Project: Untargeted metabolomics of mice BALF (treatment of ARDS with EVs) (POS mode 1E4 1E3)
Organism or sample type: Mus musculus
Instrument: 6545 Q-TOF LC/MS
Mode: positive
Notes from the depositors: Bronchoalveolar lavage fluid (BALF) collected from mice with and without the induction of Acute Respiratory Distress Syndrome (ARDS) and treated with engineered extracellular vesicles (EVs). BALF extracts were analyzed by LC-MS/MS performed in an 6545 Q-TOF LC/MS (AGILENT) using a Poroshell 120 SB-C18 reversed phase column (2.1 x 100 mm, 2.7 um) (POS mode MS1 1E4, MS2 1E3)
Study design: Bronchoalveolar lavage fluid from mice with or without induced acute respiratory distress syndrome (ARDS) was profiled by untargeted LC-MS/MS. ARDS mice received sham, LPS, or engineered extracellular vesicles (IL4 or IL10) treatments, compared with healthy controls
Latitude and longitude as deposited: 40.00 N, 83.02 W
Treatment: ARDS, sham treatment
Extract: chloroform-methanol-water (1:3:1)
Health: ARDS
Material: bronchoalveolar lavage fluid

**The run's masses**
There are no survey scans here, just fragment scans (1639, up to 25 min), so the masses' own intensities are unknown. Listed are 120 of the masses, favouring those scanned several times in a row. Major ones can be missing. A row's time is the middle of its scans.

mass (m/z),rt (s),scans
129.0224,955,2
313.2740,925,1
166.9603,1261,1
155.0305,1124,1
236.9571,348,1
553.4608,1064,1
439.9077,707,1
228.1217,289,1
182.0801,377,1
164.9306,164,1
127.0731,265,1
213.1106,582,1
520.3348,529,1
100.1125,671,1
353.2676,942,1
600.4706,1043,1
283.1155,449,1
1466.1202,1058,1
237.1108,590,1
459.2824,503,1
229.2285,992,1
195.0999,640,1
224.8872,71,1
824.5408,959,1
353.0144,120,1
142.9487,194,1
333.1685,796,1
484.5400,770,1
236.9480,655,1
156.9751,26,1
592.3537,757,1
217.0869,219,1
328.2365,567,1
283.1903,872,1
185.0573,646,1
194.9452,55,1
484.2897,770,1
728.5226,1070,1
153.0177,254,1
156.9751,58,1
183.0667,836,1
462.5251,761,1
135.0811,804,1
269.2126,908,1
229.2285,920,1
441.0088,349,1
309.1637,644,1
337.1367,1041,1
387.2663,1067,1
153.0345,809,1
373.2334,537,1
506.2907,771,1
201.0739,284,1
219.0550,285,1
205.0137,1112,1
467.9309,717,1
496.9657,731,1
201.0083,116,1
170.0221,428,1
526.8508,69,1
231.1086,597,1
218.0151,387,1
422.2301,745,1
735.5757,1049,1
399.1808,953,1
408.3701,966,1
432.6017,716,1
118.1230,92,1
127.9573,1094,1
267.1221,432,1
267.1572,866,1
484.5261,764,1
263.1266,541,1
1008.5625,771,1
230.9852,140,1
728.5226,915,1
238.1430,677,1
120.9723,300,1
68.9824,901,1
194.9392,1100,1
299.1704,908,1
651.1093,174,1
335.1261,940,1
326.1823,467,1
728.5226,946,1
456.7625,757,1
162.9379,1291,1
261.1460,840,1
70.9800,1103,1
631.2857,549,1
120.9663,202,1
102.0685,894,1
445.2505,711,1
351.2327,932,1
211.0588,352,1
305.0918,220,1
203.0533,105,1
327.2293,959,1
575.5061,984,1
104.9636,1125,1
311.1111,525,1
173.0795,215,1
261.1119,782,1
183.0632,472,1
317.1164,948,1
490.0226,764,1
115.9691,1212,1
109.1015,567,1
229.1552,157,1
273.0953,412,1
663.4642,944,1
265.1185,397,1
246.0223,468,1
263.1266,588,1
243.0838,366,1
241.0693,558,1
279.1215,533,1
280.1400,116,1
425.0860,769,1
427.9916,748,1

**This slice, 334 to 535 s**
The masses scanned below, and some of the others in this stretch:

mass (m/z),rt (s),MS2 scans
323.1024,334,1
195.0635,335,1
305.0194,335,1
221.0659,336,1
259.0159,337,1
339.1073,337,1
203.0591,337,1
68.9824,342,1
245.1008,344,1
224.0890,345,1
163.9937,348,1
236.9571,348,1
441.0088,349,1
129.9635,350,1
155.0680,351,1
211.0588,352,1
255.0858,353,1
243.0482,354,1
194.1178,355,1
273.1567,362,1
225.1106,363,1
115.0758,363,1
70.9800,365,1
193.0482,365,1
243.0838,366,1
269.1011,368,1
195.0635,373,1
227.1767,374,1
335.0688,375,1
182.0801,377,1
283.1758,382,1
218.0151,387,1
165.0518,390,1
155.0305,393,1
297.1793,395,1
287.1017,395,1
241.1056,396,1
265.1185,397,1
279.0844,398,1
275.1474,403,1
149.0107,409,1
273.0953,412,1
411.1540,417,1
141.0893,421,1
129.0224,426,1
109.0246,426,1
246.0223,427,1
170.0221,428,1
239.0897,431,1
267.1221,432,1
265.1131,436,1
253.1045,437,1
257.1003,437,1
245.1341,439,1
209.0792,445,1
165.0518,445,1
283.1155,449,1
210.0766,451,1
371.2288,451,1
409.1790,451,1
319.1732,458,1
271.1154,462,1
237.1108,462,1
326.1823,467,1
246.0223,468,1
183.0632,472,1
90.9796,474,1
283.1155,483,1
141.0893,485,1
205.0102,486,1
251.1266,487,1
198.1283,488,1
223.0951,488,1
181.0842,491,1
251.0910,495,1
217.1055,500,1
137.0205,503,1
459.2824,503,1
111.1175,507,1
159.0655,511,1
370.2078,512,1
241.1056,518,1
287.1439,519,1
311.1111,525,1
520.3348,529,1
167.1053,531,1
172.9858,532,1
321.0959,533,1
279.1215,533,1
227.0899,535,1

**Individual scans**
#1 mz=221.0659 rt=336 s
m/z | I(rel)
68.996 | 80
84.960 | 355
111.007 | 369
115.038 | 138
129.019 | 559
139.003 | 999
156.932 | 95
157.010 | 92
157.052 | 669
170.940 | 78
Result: Ion C8H13O7+, likely [M+H]+ of C8H12O7; structure open. A better scan would help confirm this. Estimated probability 0.73.
Peak assignments:
- 129.019 = C5H5O4+ loss of C3H8O3
- 115.038 = C5H7O3+
- 111.007 = C5H3O3+
- 68.996 = C3HO2+

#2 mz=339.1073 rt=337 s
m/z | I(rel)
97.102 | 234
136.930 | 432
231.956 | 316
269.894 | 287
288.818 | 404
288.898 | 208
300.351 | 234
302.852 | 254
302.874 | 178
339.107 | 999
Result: No formula scored well. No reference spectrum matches.

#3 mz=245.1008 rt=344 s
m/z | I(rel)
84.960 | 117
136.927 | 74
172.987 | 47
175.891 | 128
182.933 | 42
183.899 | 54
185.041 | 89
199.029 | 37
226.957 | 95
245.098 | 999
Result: The ion is C9H18NaO6+. Another ion of the same compound would help confirm this.

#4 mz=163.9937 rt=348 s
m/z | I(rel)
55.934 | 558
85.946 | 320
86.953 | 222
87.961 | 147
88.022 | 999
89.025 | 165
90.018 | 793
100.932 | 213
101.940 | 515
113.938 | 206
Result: Losses from the precursor: C6H6 to 85.946. No formula scored well. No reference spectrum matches.

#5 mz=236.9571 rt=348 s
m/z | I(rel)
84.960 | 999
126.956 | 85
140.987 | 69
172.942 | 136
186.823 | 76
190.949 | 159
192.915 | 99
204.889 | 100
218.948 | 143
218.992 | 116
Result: Losses from the precursor: H2O to 218.948, CH2O2 + H2O to 172.942. Tentative formulas, best first: C4H7KO7P+, score 0.12. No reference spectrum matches.

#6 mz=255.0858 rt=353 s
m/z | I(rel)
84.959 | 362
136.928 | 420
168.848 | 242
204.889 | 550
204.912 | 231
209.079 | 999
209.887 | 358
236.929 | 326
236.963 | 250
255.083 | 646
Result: Losses from the precursor: CH2O2 to 209.079. No formula scored well. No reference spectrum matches.

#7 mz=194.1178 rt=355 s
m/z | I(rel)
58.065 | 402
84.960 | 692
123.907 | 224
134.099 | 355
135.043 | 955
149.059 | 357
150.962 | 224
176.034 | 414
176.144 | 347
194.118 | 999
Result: Ion C11H16NO2+, likely [M+H]+ of C11H15NO2; structure open. Much of the strong signal is not assigned to this ion.

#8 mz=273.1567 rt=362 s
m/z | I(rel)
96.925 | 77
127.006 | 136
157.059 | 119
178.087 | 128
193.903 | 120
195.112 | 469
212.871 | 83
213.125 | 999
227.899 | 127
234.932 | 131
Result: Best ion formula, uncertain: C11H21N4O4+. Estimated probability 0.56.
Possible structures for C11H20N4O4 [M+H]+ (probability):
- 0.11 CC(=O)CCC(=O)NC(CCCNC(=N)N)C(=O)O (in silico)
- 0.89 other
Peak assignments:
- 213.125 = C10H17N2O3+ loss of CH4N2O
- 195.112 = C10H15N2O2+ loss of CH6N2O2
- 178.087 = C10H12NO2+

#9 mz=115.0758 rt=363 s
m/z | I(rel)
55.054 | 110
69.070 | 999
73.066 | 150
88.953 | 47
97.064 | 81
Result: Ion C6H11O2+, likely [M+H]+ of C6H10O2; structure open. Estimated probability 0.93.
Possible structures for C6H10O2 [M+H]+ (probability):
- 0.38 Caprolactone, O=C1CCCCCO1
- 0.07 5-Hexanolide, CC1CCCC(=O)O1
- 0.05 Gamma-Caprolactone, CCC1CCC(=O)O1
- 0.50 other
Peak assignments:
- 97.064 = C6H9O+ loss of H2O
- 73.066 = C4H9O+ loss of C2H2O
- 69.070 = C5H9+ loss of CH2O2
- 55.054 = C4H7+ loss of C2H4O2

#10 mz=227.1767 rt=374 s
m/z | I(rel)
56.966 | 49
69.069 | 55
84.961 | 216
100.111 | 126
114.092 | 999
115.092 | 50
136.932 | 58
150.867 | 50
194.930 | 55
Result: Best ion formula, uncertain: C12H23N2O2+. Estimated probability 0.55.
Peak assignments:
- 114.092 = C6H12NO+
- 100.111 = C6H14N+
- 69.069 = C5H9+

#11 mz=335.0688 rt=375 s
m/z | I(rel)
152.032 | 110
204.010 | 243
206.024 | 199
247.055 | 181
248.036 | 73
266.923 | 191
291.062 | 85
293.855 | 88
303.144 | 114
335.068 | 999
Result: Best ion formula, uncertain: C13H16N2NaO5S+. Estimated probability 0.58.
Possible structures for C13H16N2O5S [M+Na]+ (probability):
- 0.50 Acetaminophen mercapturate, CC(=O)Nc1ccc(O)c(SCC(NC(C)=O)C(=O)O)c1
- 0.50 other
Peak assignments:
- 335.068 = C13H16N2NaO5S+ precursor
- 248.036 = C10H11NNaO3S+ loss of C3H5NO2
- 247.055 = C12H11N2O2S+
- 206.024 = C8H9NNaO2S+
- 204.010 = C8H7NNaO2S+
- 152.032 = C5H7NNaO3+

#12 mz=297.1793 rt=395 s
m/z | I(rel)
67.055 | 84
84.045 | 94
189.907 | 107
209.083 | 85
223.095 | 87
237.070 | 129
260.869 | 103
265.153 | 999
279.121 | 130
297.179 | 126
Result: Losses from the precursor: CH4O to 265.153. No formula scored well. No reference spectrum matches.

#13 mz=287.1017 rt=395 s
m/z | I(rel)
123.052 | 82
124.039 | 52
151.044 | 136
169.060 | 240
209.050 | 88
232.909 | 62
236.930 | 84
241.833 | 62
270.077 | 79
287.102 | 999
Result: The ion is C13H16N2NaO4+. A better scan would help confirm this.

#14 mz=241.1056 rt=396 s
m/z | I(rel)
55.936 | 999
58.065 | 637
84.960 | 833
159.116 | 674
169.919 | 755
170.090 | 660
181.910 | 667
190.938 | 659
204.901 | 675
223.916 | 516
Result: No formula scored well. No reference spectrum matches.

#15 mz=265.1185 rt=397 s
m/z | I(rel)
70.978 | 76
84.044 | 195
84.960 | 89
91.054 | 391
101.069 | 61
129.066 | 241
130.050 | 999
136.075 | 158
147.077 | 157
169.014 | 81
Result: Neutral formula C13H16N2O4 ([M+H]+); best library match Phenylacetylglutamine, SMILES N=C(O)CCC(N=C(O)Cc1ccccc1)C(=O)O.
Peak assignments:
- 147.077 = C5H11N2O3+
- 130.050 = C5H8NO3+ (*C(CCC(=N)O)C(=O)O)
- 129.066 = C5H9N2O2+
- 91.054 = C7H7+ benzyl/tropylium
- 84.044 = C4H6NO+

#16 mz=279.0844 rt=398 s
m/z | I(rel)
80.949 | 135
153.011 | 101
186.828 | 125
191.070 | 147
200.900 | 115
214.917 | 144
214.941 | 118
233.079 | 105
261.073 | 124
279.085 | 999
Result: Losses from the precursor: H2O to 261.073, CH2O2 to 233.079. No formula scored well. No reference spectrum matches.

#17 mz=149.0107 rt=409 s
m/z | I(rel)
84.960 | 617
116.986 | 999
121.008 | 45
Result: Reads as inorganic or metal-containing ion. Estimated probability 0.80.

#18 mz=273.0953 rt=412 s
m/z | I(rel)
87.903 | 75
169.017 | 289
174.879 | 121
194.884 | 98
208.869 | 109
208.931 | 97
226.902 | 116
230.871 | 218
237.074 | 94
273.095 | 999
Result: Losses from the precursor: 2 H2O to 237.074. No formula scored well. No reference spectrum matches.

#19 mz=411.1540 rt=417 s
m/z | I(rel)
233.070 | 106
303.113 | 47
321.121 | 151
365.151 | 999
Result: Losses from the precursor: CH2O2 to 365.151. Tentative formulas, best first: C18H27N4O3S2+, score 0.09. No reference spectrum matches.

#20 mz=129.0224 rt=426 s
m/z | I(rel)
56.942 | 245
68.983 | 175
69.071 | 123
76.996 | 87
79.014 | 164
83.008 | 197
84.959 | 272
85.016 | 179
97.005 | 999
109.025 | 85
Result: Reads as inorganic or metal-containing ion. A better scan would help confirm this. Estimated probability 0.70.

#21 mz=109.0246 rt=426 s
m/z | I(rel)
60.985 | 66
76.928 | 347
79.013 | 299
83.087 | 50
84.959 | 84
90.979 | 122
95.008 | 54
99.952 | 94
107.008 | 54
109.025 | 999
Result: Losses from the precursor: CH2O to 79.013. No formula scored well. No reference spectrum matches.

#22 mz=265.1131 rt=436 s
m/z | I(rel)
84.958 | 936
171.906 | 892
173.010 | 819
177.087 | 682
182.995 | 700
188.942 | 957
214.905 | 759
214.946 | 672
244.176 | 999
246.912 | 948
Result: No formula scored well. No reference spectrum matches.

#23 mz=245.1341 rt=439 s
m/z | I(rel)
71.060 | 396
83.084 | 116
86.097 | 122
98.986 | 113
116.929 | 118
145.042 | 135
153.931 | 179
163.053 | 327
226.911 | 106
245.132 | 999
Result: No formula scored well. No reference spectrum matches.

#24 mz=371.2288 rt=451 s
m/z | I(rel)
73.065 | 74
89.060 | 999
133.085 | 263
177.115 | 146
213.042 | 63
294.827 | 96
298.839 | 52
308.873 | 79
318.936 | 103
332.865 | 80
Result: Best ion formula, uncertain: C16H35O9+. Estimated probability 0.63.
Peak assignments:
- 133.085 = C6H13O3+
- 89.060 = C4H9O2+
- 73.065 = C4H9O+

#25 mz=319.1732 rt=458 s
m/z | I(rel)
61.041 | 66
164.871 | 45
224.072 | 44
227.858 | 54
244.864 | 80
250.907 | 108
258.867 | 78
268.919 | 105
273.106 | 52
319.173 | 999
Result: No formula scored well. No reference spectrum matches.

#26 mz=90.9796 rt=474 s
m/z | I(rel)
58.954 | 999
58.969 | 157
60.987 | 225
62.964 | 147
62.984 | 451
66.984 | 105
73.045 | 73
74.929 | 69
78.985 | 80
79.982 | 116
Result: Reads as inorganic or metal-containing ion. Estimated probability 0.80.

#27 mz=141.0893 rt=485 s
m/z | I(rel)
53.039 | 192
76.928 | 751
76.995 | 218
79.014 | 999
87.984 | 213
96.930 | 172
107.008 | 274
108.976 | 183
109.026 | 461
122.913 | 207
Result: No formula scored well. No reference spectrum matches.

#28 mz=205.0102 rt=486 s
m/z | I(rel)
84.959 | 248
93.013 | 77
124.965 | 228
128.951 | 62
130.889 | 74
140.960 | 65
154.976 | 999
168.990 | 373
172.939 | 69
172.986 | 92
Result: Reads as inorganic or metal-containing ion. Estimated probability 0.80.

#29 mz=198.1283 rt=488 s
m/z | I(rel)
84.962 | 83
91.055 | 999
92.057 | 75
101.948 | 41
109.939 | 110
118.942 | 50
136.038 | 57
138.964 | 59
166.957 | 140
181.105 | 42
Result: The ion is C14H16N+. Estimated probability 0.95. Class: Benzene and substituted derivatives.
Peak assignments:
- 91.055 = C7H7+

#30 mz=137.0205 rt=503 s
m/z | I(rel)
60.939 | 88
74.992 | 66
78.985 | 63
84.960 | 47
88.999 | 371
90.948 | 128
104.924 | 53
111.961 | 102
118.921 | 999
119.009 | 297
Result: Reads as inorganic or metal-containing ion. Estimated probability 0.80.

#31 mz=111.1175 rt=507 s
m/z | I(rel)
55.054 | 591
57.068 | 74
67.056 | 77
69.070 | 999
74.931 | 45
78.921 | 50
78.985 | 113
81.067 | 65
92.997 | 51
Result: The ion is C8H15+. Estimated probability 1.00.
Peak assignments:
- 69.070 = C5H9+ loss of C3H6
- 67.056 = C5H7+ loss of C3H8
- 55.054 = C4H7+ loss of C4H8

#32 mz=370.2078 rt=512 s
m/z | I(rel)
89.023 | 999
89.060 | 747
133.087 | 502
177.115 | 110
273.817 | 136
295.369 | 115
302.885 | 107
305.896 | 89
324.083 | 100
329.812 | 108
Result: Tentative formulas, best first: C15H32NO9+, score 0.42. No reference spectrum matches.

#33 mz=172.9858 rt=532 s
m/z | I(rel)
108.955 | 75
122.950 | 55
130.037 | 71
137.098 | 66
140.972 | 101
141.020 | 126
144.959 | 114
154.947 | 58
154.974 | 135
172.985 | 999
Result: Reads as inorganic or metal-containing ion. A better scan would help confirm this. Estimated probability 0.78.

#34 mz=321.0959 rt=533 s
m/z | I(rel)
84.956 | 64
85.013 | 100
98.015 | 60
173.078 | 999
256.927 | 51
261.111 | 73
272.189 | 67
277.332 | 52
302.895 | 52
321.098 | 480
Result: Best ion formula, uncertain: C14H18NaO7+. Estimated probability 0.53.
Peak assignments:
- 321.098 = C14H18NaO7+ precursor
- 173.078 = C6H14NaO4+

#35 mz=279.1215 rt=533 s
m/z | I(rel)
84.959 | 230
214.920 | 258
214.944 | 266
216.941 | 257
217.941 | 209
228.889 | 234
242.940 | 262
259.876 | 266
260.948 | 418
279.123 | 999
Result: No formula scored well. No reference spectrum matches.

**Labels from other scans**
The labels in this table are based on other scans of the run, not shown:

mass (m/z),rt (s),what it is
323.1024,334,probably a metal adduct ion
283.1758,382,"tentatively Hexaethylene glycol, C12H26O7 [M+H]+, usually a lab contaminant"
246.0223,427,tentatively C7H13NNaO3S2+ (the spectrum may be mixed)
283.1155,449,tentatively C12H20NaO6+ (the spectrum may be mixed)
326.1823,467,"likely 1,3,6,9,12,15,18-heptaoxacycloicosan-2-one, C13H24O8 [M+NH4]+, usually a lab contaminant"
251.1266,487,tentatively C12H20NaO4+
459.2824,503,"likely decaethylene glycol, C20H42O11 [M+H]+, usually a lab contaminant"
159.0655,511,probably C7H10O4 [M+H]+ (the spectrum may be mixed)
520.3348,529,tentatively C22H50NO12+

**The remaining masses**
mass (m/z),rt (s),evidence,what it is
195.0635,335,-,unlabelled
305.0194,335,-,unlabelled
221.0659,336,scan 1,probably C8H12O7 [M+H]+
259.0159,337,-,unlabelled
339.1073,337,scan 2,unlabelled
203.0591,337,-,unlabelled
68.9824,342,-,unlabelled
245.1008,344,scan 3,probably C9H18NaO6+
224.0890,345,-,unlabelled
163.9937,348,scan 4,unlabelled
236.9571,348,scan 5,unlabelled
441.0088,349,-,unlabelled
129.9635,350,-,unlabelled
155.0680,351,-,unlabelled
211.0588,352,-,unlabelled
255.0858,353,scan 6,unlabelled
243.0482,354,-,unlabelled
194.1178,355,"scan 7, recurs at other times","probably C11H15NO2 [M+H]+ (the spectrum may be mixed) (perhaps background, or a peak's tail)"
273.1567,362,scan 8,tentatively C11H21N4O4+
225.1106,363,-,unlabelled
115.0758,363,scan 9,probably C6H10O2 [M+H]+
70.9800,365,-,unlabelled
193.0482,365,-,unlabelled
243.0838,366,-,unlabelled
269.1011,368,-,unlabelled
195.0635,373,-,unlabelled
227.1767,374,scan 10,tentatively C12H23N2O2+
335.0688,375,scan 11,tentatively C13H16N2NaO5S+
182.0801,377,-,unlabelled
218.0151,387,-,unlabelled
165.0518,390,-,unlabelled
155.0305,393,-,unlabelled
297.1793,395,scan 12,unlabelled
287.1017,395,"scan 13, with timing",probably [M+Na]+ of the molecule that gives 265.1185 (putatively Phenylacetylglutamine)
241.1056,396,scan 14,unlabelled
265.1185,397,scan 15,"putatively Phenylacetylglutamine, C13H16N2O4 [M+H]+"
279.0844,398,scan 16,unlabelled
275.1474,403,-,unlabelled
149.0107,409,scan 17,probably an inorganic or metal-containing ion
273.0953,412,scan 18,unlabelled
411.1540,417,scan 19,unlabelled
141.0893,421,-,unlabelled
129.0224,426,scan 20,probably an inorganic or metal-containing ion
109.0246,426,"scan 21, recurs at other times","unlabelled (perhaps background, or a peak's tail)"
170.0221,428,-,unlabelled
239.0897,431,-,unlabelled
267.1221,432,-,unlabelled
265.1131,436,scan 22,unlabelled
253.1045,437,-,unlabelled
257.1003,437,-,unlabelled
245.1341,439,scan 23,unlabelled
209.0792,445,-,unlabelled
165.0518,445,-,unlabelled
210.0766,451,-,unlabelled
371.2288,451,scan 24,tentatively C16H35O9+
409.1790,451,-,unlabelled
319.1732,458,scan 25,unlabelled
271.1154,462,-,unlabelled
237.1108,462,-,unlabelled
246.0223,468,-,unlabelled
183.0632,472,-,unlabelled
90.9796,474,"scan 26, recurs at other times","probably an inorganic or metal-containing ion (perhaps background, or a peak's tail)"
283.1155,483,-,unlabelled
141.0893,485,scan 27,unlabelled
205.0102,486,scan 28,probably an inorganic or metal-containing ion
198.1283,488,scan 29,C14H16N+
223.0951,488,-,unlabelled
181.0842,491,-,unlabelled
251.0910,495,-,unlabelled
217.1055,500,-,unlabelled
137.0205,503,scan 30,probably an inorganic or metal-containing ion
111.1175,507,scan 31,C8H15+
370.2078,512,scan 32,unlabelled
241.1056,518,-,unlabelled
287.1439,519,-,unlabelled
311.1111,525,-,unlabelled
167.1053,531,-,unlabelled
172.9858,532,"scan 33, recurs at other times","probably an inorganic or metal-containing ion (perhaps background, or a peak's tail)"
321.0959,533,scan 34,tentatively C14H18NaO7+
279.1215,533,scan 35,unlabelled
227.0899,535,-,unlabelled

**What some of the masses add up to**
- At 397 s, 2 masses probably come from one molecule, putatively Phenylacetylglutamine (C13H16N2O4): 265.1185 [M+H]+ and 287.1017 [M+Na]+.